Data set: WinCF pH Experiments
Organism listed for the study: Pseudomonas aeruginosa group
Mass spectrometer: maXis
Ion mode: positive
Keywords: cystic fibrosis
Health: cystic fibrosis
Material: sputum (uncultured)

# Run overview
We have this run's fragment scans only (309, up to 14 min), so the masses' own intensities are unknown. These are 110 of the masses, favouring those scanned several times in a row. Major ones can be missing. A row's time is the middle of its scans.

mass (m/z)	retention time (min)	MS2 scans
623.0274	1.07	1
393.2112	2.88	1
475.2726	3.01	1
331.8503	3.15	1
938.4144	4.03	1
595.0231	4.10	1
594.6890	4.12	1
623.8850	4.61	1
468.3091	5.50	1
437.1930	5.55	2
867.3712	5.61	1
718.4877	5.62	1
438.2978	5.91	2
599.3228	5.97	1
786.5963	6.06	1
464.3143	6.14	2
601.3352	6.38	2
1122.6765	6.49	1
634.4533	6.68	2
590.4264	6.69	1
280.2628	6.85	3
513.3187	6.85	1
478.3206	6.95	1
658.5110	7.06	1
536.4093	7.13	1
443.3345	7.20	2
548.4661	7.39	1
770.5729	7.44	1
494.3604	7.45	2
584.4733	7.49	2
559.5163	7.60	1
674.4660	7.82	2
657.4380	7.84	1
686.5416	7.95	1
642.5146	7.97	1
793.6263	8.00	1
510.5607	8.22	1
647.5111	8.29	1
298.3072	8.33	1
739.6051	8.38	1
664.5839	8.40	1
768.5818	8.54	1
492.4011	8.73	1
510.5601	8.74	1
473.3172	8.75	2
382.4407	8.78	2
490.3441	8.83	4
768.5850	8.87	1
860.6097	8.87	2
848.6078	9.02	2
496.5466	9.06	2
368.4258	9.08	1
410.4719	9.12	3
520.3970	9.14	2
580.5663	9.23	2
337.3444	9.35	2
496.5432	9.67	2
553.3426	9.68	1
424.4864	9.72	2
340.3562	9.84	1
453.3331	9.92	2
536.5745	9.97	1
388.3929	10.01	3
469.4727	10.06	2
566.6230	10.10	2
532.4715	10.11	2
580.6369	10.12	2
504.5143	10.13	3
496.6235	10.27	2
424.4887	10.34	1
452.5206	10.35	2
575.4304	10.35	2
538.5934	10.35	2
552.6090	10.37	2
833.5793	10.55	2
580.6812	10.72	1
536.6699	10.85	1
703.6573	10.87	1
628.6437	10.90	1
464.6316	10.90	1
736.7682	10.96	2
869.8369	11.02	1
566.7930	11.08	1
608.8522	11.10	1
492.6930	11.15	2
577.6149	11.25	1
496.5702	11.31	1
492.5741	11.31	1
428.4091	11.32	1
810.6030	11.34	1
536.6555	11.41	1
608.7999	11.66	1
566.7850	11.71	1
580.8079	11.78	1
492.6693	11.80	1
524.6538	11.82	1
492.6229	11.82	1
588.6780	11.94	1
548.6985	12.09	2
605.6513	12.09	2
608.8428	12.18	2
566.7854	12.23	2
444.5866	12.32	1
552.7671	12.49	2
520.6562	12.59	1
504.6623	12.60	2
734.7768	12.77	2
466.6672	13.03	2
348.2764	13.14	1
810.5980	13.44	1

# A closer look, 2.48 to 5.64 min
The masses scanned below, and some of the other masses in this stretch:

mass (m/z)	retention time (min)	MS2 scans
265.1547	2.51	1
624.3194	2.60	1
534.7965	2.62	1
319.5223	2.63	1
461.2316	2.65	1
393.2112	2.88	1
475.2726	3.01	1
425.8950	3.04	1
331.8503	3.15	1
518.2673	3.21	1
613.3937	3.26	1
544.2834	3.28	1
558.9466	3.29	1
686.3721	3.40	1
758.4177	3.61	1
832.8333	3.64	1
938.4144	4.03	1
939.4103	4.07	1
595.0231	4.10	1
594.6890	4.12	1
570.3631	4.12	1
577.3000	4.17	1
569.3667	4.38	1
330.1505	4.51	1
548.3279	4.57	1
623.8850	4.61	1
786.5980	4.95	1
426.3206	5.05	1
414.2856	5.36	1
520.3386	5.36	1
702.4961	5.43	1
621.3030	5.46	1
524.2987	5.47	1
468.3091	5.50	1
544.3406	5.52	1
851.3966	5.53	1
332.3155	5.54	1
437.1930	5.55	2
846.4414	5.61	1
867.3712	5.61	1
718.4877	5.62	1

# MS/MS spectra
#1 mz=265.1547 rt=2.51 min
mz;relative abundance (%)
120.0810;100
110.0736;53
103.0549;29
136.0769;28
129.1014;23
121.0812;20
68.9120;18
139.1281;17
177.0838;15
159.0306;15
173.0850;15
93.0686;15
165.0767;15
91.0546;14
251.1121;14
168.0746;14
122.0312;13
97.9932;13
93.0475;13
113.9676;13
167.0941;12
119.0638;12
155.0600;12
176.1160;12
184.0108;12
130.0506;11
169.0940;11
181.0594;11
Fragments with one fitting formula: 130.0506 C5H8NO3+, 120.0810 C8H10N+, 103.0549 C8H7+, 91.0546 C7H7+.

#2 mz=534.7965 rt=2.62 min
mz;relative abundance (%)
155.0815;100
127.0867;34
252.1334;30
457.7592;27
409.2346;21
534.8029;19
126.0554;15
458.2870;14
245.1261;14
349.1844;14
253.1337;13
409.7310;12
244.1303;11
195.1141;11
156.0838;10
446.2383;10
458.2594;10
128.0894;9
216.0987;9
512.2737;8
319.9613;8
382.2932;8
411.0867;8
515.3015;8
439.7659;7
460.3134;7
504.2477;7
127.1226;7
Fragments with one fitting formula: 127.1226 C7H15N2+, 126.0554 C6H8NO2+.

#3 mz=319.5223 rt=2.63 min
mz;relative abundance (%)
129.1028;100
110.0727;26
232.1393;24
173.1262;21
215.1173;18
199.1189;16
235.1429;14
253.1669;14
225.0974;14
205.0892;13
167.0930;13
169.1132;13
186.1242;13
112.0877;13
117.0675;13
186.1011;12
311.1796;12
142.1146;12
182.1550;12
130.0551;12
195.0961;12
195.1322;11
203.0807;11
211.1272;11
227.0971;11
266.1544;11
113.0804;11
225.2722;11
Unassigned.

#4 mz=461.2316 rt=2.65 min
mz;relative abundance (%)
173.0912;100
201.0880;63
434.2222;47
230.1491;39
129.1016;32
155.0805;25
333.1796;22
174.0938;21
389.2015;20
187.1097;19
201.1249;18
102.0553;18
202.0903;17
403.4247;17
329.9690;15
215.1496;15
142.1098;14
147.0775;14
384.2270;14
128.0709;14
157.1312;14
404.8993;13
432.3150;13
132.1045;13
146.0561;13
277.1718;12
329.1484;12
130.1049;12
Neutral losses: HCN to 434.2222. Fragments with one fitting formula: 173.0912 C7H13N2O3+, 128.0709 C6H10NO2+, 102.0553 C4H8NO2+.

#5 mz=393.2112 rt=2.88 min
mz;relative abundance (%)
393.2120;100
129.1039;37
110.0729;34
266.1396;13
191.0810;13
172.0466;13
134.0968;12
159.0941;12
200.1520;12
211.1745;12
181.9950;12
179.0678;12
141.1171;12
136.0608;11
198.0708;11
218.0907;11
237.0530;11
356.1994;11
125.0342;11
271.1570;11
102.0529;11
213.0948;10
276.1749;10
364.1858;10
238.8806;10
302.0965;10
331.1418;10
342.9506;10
Fragments with one fitting formula: 134.0968 C9H12N+, 125.0342 C5H5N2O2+.

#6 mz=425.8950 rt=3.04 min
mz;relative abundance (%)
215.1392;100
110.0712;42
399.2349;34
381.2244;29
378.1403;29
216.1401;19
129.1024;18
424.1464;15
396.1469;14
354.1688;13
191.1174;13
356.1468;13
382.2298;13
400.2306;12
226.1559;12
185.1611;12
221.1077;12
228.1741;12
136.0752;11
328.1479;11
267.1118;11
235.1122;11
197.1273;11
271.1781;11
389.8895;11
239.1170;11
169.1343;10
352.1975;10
Fragments with one fitting formula: 169.1343 C9H17N2O+, 129.1024 C6H13N2O+.

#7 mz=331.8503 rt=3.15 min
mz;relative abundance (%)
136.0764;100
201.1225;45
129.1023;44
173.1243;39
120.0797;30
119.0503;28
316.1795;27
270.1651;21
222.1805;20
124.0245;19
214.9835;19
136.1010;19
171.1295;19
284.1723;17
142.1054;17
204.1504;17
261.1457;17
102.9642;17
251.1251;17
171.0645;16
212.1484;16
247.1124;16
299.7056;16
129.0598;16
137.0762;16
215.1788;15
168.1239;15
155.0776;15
No annotation.

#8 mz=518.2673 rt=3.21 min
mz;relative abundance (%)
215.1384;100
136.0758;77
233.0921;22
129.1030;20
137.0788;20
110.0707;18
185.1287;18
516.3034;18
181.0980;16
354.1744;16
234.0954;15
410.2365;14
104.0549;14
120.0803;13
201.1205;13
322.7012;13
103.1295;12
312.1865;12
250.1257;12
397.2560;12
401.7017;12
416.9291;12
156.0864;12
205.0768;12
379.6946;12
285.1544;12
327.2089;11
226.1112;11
Fragments with one fitting formula: 136.0758 C8H10NO+, 129.1030 C6H13N2O+, 120.0803 C8H10N+, 110.0707 C5H8N3+.

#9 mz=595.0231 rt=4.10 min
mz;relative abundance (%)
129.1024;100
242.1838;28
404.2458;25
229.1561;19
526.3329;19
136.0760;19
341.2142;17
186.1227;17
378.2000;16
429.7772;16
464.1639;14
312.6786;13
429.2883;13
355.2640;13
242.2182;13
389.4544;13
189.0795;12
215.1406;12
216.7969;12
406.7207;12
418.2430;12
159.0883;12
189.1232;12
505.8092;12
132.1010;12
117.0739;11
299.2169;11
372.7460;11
Fragments with one fitting formula: 136.0760 C8H10NO+, 129.1024 C6H13N2O+.

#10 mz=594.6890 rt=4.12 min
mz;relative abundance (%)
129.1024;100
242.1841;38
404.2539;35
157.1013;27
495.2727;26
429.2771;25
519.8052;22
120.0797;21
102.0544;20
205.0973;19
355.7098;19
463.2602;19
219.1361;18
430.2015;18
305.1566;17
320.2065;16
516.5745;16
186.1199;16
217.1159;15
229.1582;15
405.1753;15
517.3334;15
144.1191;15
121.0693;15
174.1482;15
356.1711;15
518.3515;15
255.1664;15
Fragments with one fitting formula: 157.1013 C12H13+, 129.1024 C6H13N2O+, 102.0544 C4H8NO2+.

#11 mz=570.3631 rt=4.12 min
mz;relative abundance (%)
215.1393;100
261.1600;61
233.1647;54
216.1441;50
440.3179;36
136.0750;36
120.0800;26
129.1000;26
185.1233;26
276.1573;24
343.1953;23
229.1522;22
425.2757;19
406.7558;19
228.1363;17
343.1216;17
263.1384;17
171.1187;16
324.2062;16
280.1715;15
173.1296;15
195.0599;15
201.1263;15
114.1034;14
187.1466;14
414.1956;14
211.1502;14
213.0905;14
Fragments with one fitting formula: 120.0800 C8H10N+.

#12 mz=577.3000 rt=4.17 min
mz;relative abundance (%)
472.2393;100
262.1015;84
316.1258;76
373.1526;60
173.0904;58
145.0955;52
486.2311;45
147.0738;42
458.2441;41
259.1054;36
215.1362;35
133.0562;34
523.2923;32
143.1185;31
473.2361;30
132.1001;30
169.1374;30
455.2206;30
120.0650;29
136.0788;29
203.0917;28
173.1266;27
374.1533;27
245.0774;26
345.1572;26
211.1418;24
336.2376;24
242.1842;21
Fragments with one fitting formula: 143.1185 C7H15N2O+, 120.0650 C4H10NO3+.

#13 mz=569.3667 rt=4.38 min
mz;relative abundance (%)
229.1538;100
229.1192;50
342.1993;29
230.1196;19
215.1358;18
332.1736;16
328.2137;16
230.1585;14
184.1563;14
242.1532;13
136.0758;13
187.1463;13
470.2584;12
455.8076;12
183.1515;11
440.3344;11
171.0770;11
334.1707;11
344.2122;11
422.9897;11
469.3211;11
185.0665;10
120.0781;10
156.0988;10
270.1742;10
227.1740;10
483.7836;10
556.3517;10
Ion formula probably C27H49N6O7+. This spectrum alone may not be enough to confirm it.

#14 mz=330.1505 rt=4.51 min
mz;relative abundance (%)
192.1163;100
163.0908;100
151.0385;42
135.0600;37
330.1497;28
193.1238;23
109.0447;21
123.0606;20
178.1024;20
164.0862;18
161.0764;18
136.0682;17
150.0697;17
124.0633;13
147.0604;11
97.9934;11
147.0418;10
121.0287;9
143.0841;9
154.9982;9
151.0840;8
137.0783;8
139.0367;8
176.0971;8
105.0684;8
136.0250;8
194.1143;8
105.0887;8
Assigned ions: 178.1024 C11H13FN+, 163.0908 C11H12F+, 151.0385 C8H7O3+, 135.0600 C9H8F+, 123.0606 C8H8F+, 109.0447 C7H6F+. C19H20FNO3, seen as [M+H]+; assigned to Paroxetine, Fc1ccc(C2CCNCC2COc2ccc3c(c2)OCO3)cc1.
Possible structures for C19H20FNO3 [M+H]+ (probability): Paroxetine, Fc1ccc(C2CCNCC2COc2ccc3c(c2)OCO3)cc1, p=0.94; not listed, p=0.06

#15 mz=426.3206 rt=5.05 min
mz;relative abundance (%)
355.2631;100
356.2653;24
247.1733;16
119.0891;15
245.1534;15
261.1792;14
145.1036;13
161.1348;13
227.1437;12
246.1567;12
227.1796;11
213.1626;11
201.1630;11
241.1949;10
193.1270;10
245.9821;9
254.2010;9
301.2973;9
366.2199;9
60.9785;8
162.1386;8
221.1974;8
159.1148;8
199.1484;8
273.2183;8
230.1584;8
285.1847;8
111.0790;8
Fragment formulas: 355.2631 C24H35O2+, 227.1437 C16H19O+. [M+NH4]+ of C24H40O5; probably cholic acid, CC(CCC(=O)O)C1CCC2C3C(O)CC4CC(O)CCC4(C)C3CC(O)C12C or a near isomer.
Possible structures for C24H40O5 [M+NH4]+ (probability): cholic acid, CC(CCC(=O)O)C1CCC2C3C(O)CC4CC(O)CCC4(C)C3CC(O)C12C, p=0.34; Muricholic acid, CC(CCC(=O)O)C1CCC2C3C(O)C(O)C4CC(O)CCC4(C)C3CCC12C, p=0.12; CC(CCC(=O)O)C1CC(O)C2C3CCC4CC(O)CCC4(C)C3C(O)CC12C, p=0.05; 1beta,3alpha,7alpha-Trihydroxy-5beta-cholan-24-oic Acid, CC(CCC(=O)O)C1CCC2C3C(O)CC4CC(O)CC(O)C4(C)C3CCC12C, p=0.05; 1,3,12-Trihydroxycholan-24-oic acid, CC(CCC(=O)O)C1CCC2C3CCC4CC(O)CC(O)C4(C)C3CC(O)C12C, p=0.04; not listed, p=0.40

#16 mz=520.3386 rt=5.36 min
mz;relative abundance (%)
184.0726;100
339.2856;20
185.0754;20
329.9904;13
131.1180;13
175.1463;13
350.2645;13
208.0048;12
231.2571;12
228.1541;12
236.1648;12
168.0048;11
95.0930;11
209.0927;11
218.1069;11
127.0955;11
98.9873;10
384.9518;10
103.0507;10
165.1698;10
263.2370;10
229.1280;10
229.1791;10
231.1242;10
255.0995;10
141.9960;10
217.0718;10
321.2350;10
Ion formula probably C26H51NO7P+.

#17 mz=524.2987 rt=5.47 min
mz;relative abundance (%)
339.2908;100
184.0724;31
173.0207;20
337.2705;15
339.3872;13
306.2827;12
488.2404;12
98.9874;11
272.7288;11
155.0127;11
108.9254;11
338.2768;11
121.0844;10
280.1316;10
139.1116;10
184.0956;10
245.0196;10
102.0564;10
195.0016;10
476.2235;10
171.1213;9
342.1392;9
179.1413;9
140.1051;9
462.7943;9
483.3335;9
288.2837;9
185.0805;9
Tentatively the lipid LPS 18:1 (C24H46NO9P, [M+H]+).

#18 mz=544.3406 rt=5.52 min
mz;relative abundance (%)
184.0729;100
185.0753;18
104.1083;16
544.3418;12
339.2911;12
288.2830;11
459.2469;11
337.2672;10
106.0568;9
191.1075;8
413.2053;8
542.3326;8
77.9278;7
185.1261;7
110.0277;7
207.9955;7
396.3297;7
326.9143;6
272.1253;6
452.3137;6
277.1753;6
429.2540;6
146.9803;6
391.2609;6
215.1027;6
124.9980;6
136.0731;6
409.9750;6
Likely the lipid LPC 20:4 or its isomer PC O-20:4 (C28H50NO7P, [M+H]+).

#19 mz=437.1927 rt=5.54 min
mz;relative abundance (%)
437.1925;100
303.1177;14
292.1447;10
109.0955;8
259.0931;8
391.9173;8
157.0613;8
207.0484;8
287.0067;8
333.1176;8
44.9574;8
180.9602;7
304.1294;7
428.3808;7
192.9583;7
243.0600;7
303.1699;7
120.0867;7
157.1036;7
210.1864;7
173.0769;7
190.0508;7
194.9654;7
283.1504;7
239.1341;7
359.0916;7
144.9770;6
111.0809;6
Ion formula probably C24H30NaO6+. A better scan would help confirm this.

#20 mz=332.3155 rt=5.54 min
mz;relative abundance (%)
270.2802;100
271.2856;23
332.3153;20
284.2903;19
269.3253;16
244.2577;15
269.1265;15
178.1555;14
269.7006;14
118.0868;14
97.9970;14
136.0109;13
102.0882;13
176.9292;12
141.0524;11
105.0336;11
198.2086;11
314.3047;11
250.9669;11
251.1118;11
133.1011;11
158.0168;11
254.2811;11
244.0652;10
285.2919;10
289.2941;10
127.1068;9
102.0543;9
Neutral losses: H2O to 314.3047. Fragment formulas: 314.3047 C19H40NO2+, 270.2802 C17H36NO+, 118.0868 C5H12NO2+. Ion formula probably C19H42NO3+.

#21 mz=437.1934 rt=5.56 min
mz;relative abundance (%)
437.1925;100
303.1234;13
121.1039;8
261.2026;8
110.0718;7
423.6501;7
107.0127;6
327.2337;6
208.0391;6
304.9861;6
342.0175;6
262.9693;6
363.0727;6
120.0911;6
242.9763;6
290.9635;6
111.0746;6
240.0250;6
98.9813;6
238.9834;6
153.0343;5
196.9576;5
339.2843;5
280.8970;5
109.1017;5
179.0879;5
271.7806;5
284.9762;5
Ion formula probably C24H30NaO6+. A better scan would help confirm this.

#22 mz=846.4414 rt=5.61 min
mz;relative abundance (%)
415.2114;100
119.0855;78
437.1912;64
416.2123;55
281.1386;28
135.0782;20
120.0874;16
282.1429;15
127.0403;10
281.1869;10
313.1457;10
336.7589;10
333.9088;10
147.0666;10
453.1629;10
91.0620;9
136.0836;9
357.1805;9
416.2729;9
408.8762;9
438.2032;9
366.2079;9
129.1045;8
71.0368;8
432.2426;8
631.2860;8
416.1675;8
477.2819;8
Fragments with one fitting formula: 119.0855 C9H11+.

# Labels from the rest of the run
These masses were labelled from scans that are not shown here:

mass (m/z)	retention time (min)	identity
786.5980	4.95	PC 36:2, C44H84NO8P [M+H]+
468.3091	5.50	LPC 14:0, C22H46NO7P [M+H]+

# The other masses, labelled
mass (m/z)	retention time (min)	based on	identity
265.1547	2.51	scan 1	unassigned
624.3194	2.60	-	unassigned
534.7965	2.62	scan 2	unassigned
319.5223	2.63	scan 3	unassigned
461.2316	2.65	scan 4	unassigned
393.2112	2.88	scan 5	unassigned
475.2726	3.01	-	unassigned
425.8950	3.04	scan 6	unassigned
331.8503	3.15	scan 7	unassigned
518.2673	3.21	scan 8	unassigned
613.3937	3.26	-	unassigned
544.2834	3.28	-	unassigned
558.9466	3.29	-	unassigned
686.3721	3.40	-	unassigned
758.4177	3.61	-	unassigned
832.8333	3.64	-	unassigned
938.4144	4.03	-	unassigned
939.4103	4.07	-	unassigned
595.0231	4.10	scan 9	unassigned
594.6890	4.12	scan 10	unassigned
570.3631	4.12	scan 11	unassigned
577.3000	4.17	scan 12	unassigned
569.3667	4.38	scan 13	tentatively C27H49N6O7+
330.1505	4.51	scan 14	Paroxetine, C19H20FNO3 [M+H]+
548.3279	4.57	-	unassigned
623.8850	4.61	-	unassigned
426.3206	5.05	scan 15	likely cholic acid or an isomer, C24H40O5 [M+NH4]+
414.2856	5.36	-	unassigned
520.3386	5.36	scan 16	tentatively C26H51NO7P+
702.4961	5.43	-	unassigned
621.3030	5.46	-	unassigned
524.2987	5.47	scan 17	tentatively LPS 18:1, C24H46NO9P [M+H]+
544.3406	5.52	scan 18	likely LPC 20:4 or its isomer PC O-20:4, C28H50NO7P [M+H]+
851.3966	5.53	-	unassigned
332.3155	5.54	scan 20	tentatively C19H42NO3+
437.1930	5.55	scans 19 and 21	tentatively C24H30NaO6+
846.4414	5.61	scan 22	unassigned
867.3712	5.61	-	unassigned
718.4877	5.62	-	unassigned